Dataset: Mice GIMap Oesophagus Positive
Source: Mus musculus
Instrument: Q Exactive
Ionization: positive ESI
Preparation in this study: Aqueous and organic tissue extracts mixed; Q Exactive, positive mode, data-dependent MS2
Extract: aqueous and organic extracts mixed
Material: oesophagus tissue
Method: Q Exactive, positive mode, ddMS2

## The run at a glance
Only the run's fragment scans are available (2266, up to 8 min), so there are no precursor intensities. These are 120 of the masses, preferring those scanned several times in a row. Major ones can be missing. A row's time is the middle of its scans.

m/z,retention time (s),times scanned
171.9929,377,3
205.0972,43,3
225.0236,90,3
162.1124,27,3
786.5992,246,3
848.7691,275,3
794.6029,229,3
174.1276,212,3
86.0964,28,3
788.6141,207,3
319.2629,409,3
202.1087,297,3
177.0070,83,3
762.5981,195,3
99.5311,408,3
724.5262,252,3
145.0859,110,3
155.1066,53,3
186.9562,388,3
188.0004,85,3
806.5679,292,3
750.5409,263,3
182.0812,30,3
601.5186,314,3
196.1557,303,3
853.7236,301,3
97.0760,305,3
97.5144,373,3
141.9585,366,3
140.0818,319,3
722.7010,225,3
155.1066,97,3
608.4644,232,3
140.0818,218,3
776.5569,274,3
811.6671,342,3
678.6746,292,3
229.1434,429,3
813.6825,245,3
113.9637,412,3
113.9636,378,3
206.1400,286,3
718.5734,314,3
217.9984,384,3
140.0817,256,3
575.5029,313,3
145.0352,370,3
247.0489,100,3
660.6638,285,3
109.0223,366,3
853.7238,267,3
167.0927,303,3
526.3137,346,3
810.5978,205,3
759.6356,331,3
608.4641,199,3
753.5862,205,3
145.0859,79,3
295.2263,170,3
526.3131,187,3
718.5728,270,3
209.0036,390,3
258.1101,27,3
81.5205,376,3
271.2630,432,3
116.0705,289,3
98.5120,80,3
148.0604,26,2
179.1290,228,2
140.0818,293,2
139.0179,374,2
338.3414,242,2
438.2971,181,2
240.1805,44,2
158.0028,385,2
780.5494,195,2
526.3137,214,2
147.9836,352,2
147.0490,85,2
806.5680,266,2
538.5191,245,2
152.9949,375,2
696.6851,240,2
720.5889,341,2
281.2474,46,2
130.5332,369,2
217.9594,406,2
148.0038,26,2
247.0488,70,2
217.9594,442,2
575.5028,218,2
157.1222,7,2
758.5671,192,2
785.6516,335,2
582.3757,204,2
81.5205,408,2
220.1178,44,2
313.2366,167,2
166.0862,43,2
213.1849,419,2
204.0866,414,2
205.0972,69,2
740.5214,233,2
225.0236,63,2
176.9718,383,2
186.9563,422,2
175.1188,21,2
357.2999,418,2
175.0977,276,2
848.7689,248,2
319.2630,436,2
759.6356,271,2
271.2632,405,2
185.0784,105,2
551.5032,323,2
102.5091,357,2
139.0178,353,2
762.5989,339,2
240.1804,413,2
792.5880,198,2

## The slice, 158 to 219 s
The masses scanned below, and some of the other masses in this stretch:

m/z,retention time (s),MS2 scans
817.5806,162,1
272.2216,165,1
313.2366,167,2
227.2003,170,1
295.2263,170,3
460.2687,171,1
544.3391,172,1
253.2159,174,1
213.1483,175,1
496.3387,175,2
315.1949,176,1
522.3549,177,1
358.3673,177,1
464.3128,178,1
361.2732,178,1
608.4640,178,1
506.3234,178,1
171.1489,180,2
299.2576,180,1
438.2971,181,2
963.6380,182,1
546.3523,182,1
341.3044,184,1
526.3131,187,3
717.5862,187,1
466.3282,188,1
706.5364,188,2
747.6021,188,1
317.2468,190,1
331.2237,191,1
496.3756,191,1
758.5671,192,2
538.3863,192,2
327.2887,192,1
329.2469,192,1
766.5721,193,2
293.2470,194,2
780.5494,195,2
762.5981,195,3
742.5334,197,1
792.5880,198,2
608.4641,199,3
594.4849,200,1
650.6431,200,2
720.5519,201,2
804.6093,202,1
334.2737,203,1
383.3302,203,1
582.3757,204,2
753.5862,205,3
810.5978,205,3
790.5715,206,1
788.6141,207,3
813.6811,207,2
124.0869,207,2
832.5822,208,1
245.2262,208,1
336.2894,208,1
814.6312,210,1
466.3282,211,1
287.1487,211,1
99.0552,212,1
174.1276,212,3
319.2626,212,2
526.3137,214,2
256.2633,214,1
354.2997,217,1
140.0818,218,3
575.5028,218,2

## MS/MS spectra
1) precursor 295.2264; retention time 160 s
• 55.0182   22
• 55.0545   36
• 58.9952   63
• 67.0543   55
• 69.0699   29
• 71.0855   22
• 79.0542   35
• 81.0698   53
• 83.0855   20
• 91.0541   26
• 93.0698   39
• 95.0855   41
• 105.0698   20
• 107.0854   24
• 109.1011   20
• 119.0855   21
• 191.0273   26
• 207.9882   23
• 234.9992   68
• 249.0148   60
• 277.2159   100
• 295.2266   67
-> Ion formula C18H31O3+; adduct and structure open.
Peak formulas, by exact mass: 295.2266 C18H31O3+ precursor; 277.2159 C18H29O2+ (loss of H2O); 119.0855 C9H11+; 109.1011 C8H13+; 107.0854 C8H11+; 105.0698 C8H9+; 95.0855 C7H11+; 93.0698 C7H9+; 91.0541 C7H7+; 83.0855 C6H11+; 81.0698 C6H9+; 79.0542 C6H7+; 71.0855 C5H11+; 69.0699 C5H9+; 67.0543 C5H7+; 55.0545 C4H7+; 55.0182 C3H3O+

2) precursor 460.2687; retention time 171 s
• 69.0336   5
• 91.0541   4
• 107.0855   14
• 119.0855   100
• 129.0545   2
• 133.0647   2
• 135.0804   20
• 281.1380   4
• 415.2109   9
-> Precursor ion composition C26H38NO6+; no structure assigned.
Peak formulas, by exact mass: 415.2109 C24H31O6+ (loss of C2H7N); 281.1380 C15H21O5+; 135.0804 C9H11O+; 119.0855 C9H11+; 107.0855 C8H11+; 91.0541 C7H7+; 69.0336 C4H5O+

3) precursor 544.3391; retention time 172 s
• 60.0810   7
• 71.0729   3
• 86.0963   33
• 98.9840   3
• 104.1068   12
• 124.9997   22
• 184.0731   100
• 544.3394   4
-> Ion formula C26H52NNaO7P+; adduct and structure open. Another ion of the same compound would help confirm this.
Peak formulas, by exact mass: 544.3394 C26H52NNaO7P+ precursor; 104.1068 C5H14NO+; 86.0963 C5H12N+; 60.0810 C3H10N+

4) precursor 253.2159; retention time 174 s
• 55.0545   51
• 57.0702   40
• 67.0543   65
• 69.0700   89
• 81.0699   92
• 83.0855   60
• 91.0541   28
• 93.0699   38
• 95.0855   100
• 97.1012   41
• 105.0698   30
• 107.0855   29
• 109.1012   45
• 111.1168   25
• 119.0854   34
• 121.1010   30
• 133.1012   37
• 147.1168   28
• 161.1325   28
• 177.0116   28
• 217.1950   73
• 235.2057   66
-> Ion formula C16H29O2+; adduct and structure open.
Peak formulas, by exact mass: 235.2057 C16H27O+ (loss of H2O); 217.1950 C16H25+ (loss of 2 H2O); 133.1012 C10H13+; 121.1010 C9H13+; 119.0854 C9H11+; 111.1168 C8H15+; 109.1012 C8H13+; 107.0855 C8H11+; 105.0698 C8H9+; 97.1012 C7H13+; 95.0855 C7H11+; 93.0699 C7H9+; 91.0541 C7H7+; 83.0855 C6H11+; 81.0699 C6H9+; 69.0700 C5H9+; 67.0543 C5H7+; 57.0702 C4H9+; 55.0545 C4H7+

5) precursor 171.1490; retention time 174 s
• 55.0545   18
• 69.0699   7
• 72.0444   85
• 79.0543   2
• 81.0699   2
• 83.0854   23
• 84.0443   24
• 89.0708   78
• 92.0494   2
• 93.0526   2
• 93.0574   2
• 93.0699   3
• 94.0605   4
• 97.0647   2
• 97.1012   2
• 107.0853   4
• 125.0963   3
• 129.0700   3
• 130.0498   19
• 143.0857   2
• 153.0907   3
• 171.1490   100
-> Likely formula C9H18N2O ([M+H]+, ion C9H19N2O+).
Chance of each structure for C9H18N2O [M+H]+: 3-Cyclohexyl-1,1-dimethylurea, CN(C)C(=O)NC1CCCCC1, p=14%; none of these, p=86%
Peak formulas, by exact mass: 171.1490 C9H19N2O+ precursor; 107.0853 C8H11+; 89.0708 C3H9N2O+ (loss of C6H10); 84.0443 C4H6NO+ (loss of C5H13N); 83.0854 C6H11+ (loss of C3H8N2O); 72.0444 C3H6NO+ (loss of C6H13N); 69.0699 C5H9+; 55.0545 C4H7+

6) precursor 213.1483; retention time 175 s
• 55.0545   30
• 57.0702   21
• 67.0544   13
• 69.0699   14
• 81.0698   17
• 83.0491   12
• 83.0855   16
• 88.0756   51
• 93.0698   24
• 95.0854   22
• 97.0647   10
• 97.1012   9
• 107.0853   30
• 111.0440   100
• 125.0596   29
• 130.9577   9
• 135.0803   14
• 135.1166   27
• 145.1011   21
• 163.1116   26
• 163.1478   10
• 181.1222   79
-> Likely formula C12H20O3 ([M+H]+, ion C12H21O3+).
Peak formulas, by exact mass: 181.1222 C11H17O2+ (loss of CH4O); 163.1116 C11H15O+; 145.1011 C11H13+; 135.1166 C10H15+ (loss of C2H6O3); 135.0803 C9H11O+; 125.0596 C7H9O2+ (loss of C5H12O); 111.0440 C6H7O2+; 107.0853 C8H11+; 97.1012 C7H13+; 97.0647 C6H9O+; 95.0854 C7H11+; 93.0698 C7H9+; 83.0855 C6H11+; 83.0491 C5H7O+; 81.0698 C6H9+; 69.0699 C5H9+; 67.0544 C5H7+; 57.0702 C4H9+; 55.0545 C4H7+

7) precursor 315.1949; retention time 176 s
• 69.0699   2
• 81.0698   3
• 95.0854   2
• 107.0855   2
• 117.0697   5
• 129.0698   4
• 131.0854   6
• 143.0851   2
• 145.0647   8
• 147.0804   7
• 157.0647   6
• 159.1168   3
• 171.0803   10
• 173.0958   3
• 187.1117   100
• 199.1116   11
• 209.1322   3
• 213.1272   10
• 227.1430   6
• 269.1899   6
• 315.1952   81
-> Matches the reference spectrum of 1,4a-dimethyl-9-oxo-7-propan-2-yl-3,4,10,10a-tetrahydro-2H-phenanthrene-1-carboxylic acid. Formula C20H26O3, ion [M+H]+, structure c12cc(C(C)C)ccc1C1(C)CCCC(C)(C(=O)O)C1CC2=O.
Peak formulas, by exact mass: 315.1952 C20H27O3+ precursor; 269.1899 C19H25O+ (loss of CH2O2); 227.1430 C16H19O+ (loss of C4H8O2); 213.1272 C15H17O+; 209.1322 C16H17+; 199.1116 C14H15O+; 187.1117 C13H15O+; 173.0958 C12H13O+; 171.0803 C12H11O+; 159.1168 C12H15+; 157.0647 C11H9O+; 147.0804 C10H11O+; 145.0647 C10H9O+; 143.0851 C11H11+; 131.0854 C10H11+; 129.0698 C10H9+; 117.0697 C9H9+; 107.0855 C8H11+; 81.0698 C6H9+; 69.0699 C5H9+

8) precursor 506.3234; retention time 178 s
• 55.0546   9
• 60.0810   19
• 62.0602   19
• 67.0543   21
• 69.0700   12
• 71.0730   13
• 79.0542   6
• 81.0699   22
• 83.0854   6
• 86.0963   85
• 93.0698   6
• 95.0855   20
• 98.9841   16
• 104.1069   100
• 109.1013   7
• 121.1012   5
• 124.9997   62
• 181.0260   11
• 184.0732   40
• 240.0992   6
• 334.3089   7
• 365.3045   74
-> Ion formula C25H49NO7P+; adduct and structure open.
Peak formulas, by exact mass: 365.3045 C23H41O3+; 240.0992 C8H19NO5P+; 184.0732 C5H15NO4P+; 181.0260 C5H10O5P+; 124.9997 C2H6O4P+; 121.1012 C9H13+; 109.1013 C8H13+; 104.1069 C5H14NO+; 98.9841 H4O4P+; 95.0855 C7H11+; 93.0698 C7H9+; 86.0963 C5H12N+; 83.0854 C6H11+; 81.0699 C6H9+; 79.0542 C6H7+; 69.0700 C5H9+; 67.0543 C5H7+; 62.0602 C2H8NO+; 60.0810 C3H10N+; 55.0546 C4H7+

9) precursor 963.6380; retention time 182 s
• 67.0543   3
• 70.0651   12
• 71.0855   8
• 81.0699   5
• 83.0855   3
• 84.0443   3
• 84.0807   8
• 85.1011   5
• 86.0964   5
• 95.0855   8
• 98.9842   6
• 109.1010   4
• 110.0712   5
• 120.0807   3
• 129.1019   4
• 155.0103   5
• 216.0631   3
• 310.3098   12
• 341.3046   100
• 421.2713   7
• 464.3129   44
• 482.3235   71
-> Ion formula C46H97N2O14P2+; adduct and structure open.
Peak formulas, by exact mass: 482.3235 C23H49NO7P+; 464.3129 C23H47NO6P+; 421.2713 C21H42O6P+; 341.3046 C21H41O3+; 310.3098 C20H40NO+; 155.0103 C3H8O5P+; 129.1019 C6H13N2O+; 98.9842 H4O4P+; 95.0855 C7H11+; 86.0964 C5H12N+; 85.1011 C6H13+; 84.0807 C5H10N+; 81.0699 C6H9+; 71.0855 C5H11+; 70.0651 C4H8N+

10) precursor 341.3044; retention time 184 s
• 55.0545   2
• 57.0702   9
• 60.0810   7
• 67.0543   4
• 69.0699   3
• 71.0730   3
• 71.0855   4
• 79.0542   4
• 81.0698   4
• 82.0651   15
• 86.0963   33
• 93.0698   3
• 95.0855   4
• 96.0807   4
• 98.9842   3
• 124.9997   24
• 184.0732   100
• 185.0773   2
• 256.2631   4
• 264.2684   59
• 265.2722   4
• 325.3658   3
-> Fragments with one fitting formula: 86.0963 C5H12N+, 82.0651 C5H8N+, 60.0810 C3H10N+, 57.0702 C4H9+.

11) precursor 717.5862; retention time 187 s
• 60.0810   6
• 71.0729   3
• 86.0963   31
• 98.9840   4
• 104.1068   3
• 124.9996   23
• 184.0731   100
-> sphingomyelin; SM 35:1;O2; C40H81N2O6P; [M+H]+.
Peak formulas, by exact mass: 184.0731 C5H15NO4P+; 124.9996 C2H6O4P+; 86.0963 C5H12N+; 60.0810 C3H10N+

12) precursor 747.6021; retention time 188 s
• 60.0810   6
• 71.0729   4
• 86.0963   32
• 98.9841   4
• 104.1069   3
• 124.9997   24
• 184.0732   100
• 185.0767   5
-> Fragments with one fitting formula: 86.0963 C5H12N+, 60.0810 C3H10N+. Formula candidates: C41H84N2O7P+, score 0.29.

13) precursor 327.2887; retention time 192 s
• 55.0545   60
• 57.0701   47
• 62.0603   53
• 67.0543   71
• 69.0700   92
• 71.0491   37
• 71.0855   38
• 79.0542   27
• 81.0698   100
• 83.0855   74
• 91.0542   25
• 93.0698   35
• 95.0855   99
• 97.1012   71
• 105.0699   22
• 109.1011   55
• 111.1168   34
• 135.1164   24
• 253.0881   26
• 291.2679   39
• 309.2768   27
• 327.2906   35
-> Ion formula C20H39O3+; adduct and structure open.
Peak formulas, by exact mass: 327.2906 C20H39O3+ precursor; 291.2679 C20H35O+ (loss of 2 H2O); 135.1164 C10H15+; 111.1168 C8H15+; 109.1011 C8H13+; 105.0699 C8H9+; 97.1012 C7H13+; 95.0855 C7H11+; 93.0698 C7H9+; 91.0542 C7H7+; 83.0855 C6H11+; 81.0698 C6H9+; 79.0542 C6H7+; 71.0855 C5H11+; 71.0491 C4H7O+; 69.0700 C5H9+; 67.0543 C5H7+; 57.0701 C4H9+; 55.0545 C4H7+

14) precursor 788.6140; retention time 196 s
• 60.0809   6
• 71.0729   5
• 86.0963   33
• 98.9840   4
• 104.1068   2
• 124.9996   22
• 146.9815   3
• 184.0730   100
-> Lipid PC 36:1 (C44H86NO8P, [M+H]+); chains and positions are not fixed.
Peak formulas, by exact mass: 184.0730 C5H15NO4P+; 124.9996 C2H6O4P+; 86.0963 C5H12N+; 60.0809 C3H10N+

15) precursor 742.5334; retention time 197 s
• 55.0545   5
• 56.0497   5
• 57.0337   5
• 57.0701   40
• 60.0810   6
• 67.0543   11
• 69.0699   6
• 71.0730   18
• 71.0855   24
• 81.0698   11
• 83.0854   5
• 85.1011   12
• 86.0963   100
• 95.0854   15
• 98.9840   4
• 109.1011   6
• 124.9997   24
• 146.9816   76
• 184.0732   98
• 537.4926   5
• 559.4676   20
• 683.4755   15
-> Ion formula C39H78NNaO8P+; adduct and structure open. Another ion of the same compound would help confirm this.
Peak formulas, by exact mass: 559.4676 C34H64NaO4+; 146.9816 C2H5NaO4P+; 109.1011 C8H13+; 95.0854 C7H11+; 86.0963 C5H12N+; 85.1011 C6H13+; 83.0854 C6H11+; 81.0698 C6H9+; 71.0855 C5H11+; 69.0699 C5H9+; 67.0543 C5H7+; 60.0810 C3H10N+; 57.0701 C4H9+; 57.0337 C3H5O+; 56.0497 C3H6N+; 55.0545 C4H7+

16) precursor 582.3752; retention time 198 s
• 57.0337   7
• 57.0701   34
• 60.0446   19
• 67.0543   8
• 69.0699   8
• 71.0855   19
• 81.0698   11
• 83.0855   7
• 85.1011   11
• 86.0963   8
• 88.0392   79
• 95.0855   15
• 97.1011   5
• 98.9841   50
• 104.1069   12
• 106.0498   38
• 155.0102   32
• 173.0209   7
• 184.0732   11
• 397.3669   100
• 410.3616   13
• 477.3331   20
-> Lipid LPS 22:0 (C28H56NO9P, [M+H]+); chains and positions are not fixed.
Peak formulas, by exact mass: 477.3331 C25H50O6P+; 410.3616 C25H48NO3+; 397.3669 C25H49O3+; 184.0732 C5H15NO4P+; 173.0209 C3H10O6P+; 155.0102 C3H8O5P+; 106.0498 C3H8NO3+; 104.1069 C5H14NO+; 98.9841 H4O4P+; 97.1011 C7H13+; 95.0855 C7H11+; 88.0392 C3H6NO2+; 86.0963 C5H12N+; 85.1011 C6H13+; 83.0855 C6H11+; 81.0698 C6H9+; 71.0855 C5H11+; 69.0699 C5H9+; 67.0543 C5H7+; 60.0446 C2H6NO+; 57.0701 C4H9+; 57.0337 C3H5O+

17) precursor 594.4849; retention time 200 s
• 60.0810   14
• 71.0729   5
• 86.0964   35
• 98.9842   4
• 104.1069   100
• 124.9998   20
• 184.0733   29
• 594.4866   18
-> Likely the lipid LPC O-24:0 (C32H68NO6P, [M+H]+).
Peak formulas, by exact mass: 594.4866 C32H69NO6P+ precursor; 184.0733 C5H15NO4P+; 124.9998 C2H6O4P+; 104.1069 C5H14NO+; 86.0964 C5H12N+; 60.0810 C3H10N+

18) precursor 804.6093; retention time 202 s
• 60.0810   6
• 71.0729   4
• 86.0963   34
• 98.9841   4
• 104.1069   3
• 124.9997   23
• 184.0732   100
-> Likely formula C44H86NO9P ([M+H]+, ion C44H87NO9P+). Class: Glycerophospholipids.
Peak formulas, by exact mass: 184.0732 C5H15NO4P+; 124.9997 C2H6O4P+; 98.9841 H4O4P+; 86.0963 C5H12N+; 60.0810 C3H10N+

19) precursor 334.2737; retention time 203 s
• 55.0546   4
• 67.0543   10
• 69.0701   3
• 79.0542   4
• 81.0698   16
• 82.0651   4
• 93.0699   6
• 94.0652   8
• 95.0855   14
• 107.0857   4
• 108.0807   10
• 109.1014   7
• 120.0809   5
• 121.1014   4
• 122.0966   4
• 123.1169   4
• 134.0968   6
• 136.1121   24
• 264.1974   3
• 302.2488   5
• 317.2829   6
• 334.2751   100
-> Ion formula C21H36NO2+; adduct and structure open.
Peak formulas, by exact mass: 334.2751 C21H36NO2+ precursor; 302.2488 C20H32NO+ (loss of CH4O); 136.1121 C9H14N+; 134.0968 C9H12N+; 123.1169 C9H15+; 122.0966 C8H12N+; 121.1014 C9H13+; 120.0809 C8H10N+; 109.1014 C8H13+; 108.0807 C7H10N+; 107.0857 C8H11+; 95.0855 C7H11+; 94.0652 C6H8N+; 93.0699 C7H9+; 82.0651 C5H8N+; 81.0698 C6H9+; 79.0542 C6H7+; 69.0701 C5H9+; 67.0543 C5H7+; 55.0546 C4H7+

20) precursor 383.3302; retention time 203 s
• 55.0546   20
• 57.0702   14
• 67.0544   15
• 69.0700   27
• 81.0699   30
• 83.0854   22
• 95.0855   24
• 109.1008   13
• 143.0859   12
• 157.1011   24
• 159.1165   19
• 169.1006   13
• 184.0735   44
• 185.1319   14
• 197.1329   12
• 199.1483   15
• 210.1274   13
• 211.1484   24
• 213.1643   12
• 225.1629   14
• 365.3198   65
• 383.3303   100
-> Losses from the precursor: H2O to 365.3198. Fragments with one fitting formula: 169.1006 C13H13+, 159.1165 C12H15+, 157.1011 C12H13+, 143.0859 C11H11+, 109.1008 C8H13+, 95.0855 C7H11+, 83.0854 C6H11+, 81.0699 C6H9+, 69.0700 C5H9+, 67.0544 C5H7+, 57.0702 C4H9+, 55.0546 C4H7+.

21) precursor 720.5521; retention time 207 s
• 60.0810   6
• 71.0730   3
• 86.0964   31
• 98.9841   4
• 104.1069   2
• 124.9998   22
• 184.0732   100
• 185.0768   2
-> PC 31:0, C39H78NO8P, [M+H]+; phosphatidylcholine by its class-specific fragments. Sum composition; the individual chains are not resolved.
Peak formulas, by exact mass: 184.0732 C5H15NO4P+; 124.9998 C2H6O4P+; 86.0964 C5H12N+; 60.0810 C3H10N+

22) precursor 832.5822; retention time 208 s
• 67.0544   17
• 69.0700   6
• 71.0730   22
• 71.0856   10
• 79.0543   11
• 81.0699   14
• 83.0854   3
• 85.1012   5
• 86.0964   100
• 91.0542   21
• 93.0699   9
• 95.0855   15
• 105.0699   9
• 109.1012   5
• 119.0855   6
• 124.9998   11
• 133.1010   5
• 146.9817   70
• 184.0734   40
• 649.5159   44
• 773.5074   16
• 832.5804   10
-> Ion formula probably C46H84NNaO8P+. Class: Glycerophospholipids.
Peak formulas, by exact mass: 832.5804 C46H84NNaO8P+ precursor; 773.5074 C43H75NaO8P+ (loss of C3H9N); 146.9817 C2H5NaO4P+; 133.1010 C10H13+; 119.0855 C9H11+; 109.1012 C8H13+; 105.0699 C8H9+; 95.0855 C7H11+; 93.0699 C7H9+; 91.0542 C7H7+; 86.0964 C5H12N+; 85.1012 C6H13+; 81.0699 C6H9+; 79.0543 C6H7+; 71.0856 C5H11+; 69.0700 C5H9+; 67.0544 C5H7+

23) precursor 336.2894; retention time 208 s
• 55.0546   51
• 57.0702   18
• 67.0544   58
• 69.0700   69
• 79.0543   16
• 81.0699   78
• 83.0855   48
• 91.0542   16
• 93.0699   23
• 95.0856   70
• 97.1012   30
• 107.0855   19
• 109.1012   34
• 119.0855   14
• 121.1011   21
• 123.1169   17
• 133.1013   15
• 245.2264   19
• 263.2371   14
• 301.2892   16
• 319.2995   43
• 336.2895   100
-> Ion formula C21H38NO2+; adduct and structure open.
Peak formulas, by exact mass: 336.2895 C21H38NO2+ precursor; 263.2371 C18H31O+ (loss of C3H7NO); 245.2264 C18H29+ (loss of C3H9NO2); 133.1013 C10H13+; 123.1169 C9H15+; 121.1011 C9H13+; 119.0855 C9H11+; 109.1012 C8H13+; 107.0855 C8H11+; 97.1012 C7H13+; 95.0856 C7H11+; 93.0699 C7H9+; 91.0542 C7H7+; 83.0855 C6H11+; 81.0699 C6H9+; 79.0543 C6H7+; 69.0700 C5H9+; 67.0544 C5H7+; 57.0702 C4H9+; 55.0546 C4H7+

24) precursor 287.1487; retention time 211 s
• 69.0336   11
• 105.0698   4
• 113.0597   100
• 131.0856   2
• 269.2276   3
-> Likely formula C14H22O6 ([M+H]+, ion C14H23O6+).
Chance of each structure for C14H22O6 [M+H]+: C=C(C)C(=O)OCCOCCOCCOC(=O)C(=C)C, p=37%; C=C(C)C(=O)OC(C)OCCOC(C)OC(=O)C(=C)C, p=7%; none of these, p=56%
Peak formulas, by exact mass: 113.0597 C6H9O2+; 105.0698 C8H9+; 69.0336 C4H5O+

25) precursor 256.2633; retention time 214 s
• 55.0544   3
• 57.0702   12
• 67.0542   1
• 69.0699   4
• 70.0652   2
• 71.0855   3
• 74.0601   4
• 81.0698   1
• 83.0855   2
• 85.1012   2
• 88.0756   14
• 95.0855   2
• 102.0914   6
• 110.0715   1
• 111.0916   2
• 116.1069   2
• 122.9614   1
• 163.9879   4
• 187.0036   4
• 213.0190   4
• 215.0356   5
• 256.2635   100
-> [M+H]+ of C16H33NO; probably Palmitamide, CCCCCCCCCCCCCCCC(N)=O or a near isomer. Class: Fatty Acyls.
Peak formulas, by exact mass: 256.2635 C16H34NO+ precursor; 116.1069 C6H14NO+; 102.0914 C5H12NO+; 95.0855 C7H11+; 88.0756 C4H10NO+; 85.1012 C6H13+; 83.0855 C6H11+; 81.0698 C6H9+; 74.0601 C3H8NO+; 71.0855 C5H11+; 70.0652 C4H8N+; 69.0699 C5H9+; 67.0542 C5H7+; 57.0702 C4H9+; 55.0544 C4H7+

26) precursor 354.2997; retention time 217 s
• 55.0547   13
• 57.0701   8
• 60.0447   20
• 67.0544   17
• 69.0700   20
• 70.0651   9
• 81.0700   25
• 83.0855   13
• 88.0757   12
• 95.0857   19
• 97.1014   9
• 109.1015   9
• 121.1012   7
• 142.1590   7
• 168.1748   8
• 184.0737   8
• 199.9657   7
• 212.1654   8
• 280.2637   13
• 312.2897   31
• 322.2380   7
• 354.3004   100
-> Likely formula C21H39NO3 ([M+H]+, ion C21H40NO3+).
Chance of each structure: methyl 10-acetamido-9-hydroxyoctadecanoate, CCCCCCCCC(NC(C)=O)C(O)CCCCCCCC(=O)OC as [M+H-H2O]+, p=18%; CCCCCCCCC1N=C(C)OC1CCCCCCCC(=O)OC as [M+H]+, p=8%; methyl 8-[(2S,3R)-1-acetyl-3-octylaziridin-2-yl]octanoate, CCCCCCCCC1C(CCCCCCCC(=O)OC)N1C(C)=O as [M+H]+, p=7%; CCCCCCCCC1OC(C)=NC1CCCCCCCC(=O)OC as [M+H]+, p=6%; none of these, p=61%
Peak formulas, by exact mass: 354.3004 C21H40NO3+ precursor; 312.2897 C19H38NO2+ (loss of C2H2O); 280.2637 C18H34NO+ (loss of C3H6O2); 212.1654 C12H22NO2+; 168.1748 C11H22N+; 142.1590 C9H20N+; 121.1012 C9H13+; 109.1015 C8H13+; 97.1014 C7H13+; 95.0857 C7H11+; 88.0757 C4H10NO+; 83.0855 C6H11+; 81.0700 C6H9+; 70.0651 C4H8N+; 69.0700 C5H9+; 67.0544 C5H7+; 60.0447 C2H6NO+; 57.0701 C4H9+; 55.0547 C4H7+

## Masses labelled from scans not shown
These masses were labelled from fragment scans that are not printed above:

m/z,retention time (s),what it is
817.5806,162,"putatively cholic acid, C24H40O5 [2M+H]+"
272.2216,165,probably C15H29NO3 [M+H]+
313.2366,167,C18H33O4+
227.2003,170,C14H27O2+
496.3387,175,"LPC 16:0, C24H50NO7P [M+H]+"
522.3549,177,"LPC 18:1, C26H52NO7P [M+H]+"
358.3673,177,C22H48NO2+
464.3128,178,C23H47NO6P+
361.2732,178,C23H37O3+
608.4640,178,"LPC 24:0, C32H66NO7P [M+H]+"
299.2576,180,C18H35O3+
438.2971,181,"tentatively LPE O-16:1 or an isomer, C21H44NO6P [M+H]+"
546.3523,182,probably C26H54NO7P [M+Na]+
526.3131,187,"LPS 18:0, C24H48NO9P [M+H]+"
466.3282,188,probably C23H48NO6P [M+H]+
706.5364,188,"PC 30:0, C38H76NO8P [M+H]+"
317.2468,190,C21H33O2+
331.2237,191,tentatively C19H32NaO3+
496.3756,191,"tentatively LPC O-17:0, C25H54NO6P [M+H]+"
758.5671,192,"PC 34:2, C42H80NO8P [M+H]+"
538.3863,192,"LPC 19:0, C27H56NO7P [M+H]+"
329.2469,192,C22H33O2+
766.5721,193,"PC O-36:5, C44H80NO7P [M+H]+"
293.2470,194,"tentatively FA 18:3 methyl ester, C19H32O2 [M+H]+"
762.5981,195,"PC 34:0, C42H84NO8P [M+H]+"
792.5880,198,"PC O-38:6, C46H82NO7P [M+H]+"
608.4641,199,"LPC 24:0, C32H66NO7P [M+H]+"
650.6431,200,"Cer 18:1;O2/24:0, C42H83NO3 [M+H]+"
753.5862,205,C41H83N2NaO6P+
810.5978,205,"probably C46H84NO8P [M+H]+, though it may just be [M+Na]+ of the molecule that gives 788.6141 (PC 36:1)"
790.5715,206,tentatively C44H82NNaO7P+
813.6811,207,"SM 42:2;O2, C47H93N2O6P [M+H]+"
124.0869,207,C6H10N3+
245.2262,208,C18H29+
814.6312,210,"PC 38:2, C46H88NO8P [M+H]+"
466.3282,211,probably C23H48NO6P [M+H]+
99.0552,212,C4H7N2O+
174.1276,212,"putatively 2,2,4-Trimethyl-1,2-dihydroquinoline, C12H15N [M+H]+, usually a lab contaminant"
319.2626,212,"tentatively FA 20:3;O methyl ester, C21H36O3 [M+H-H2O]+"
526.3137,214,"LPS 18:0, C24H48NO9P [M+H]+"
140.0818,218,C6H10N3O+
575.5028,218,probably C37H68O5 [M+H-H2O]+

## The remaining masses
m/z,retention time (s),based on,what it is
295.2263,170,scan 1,C18H31O3+
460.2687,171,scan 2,C26H38NO6+
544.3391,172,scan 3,probably C26H52NNaO7P+
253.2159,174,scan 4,C16H29O2+
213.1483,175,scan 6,probably C12H20O3 [M+H]+
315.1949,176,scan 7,"putatively 1,4a-dimethyl-9-oxo-7-propan-2-yl-3,4,10,10a-tetrahydro-2H-phenanthrene-1-carboxylic acid, C20H26O3 [M+H]+"
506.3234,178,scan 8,C25H49NO7P+
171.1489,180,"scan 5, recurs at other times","probably C9H18N2O [M+H]+ (perhaps background, or a peak's tail)"
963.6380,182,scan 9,C46H97N2O14P2+
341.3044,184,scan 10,not assigned
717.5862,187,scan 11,"SM 35:1;O2, C40H81N2O6P [M+H]+"
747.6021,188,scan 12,not assigned
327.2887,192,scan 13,C20H39O3+
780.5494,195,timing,probably [M+Na]+ of the molecule that gives 758.5671 (PC 34:2)
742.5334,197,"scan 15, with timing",probably [M+Na]+ of the molecule that gives 720.5519 (PC 31:0)
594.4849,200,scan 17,"likely LPC O-24:0, C32H68NO6P [M+H]+"
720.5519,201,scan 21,"PC 31:0, C39H78NO8P [M+H]+"
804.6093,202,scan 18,probably C44H86NO9P [M+H]+
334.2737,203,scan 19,C21H36NO2+
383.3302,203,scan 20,not assigned
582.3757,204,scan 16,"LPS 22:0, C28H56NO9P [M+H]+"
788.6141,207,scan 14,"PC 36:1, C44H86NO8P [M+H]+"
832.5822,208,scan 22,tentatively C46H84NNaO8P+
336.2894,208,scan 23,C21H38NO2+
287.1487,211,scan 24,probably C14H22O6 [M+H]+
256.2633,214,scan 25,"likely Palmitamide or an isomer, C16H33NO [M+H]+, usually a lab contaminant"
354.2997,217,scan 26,probably C21H39NO3 [M+H]+

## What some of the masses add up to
- At 192 s, 2 masses probably come from one molecule, PC 34:2 (C42H80NO8P): 758.5671 [M+H]+ and 780.5494 [M+Na]+.
- At 201 s, 2 masses probably come from one molecule, PC 31:0 (C39H78NO8P): 720.5519 [M+H]+ and 742.5334 [M+Na]+.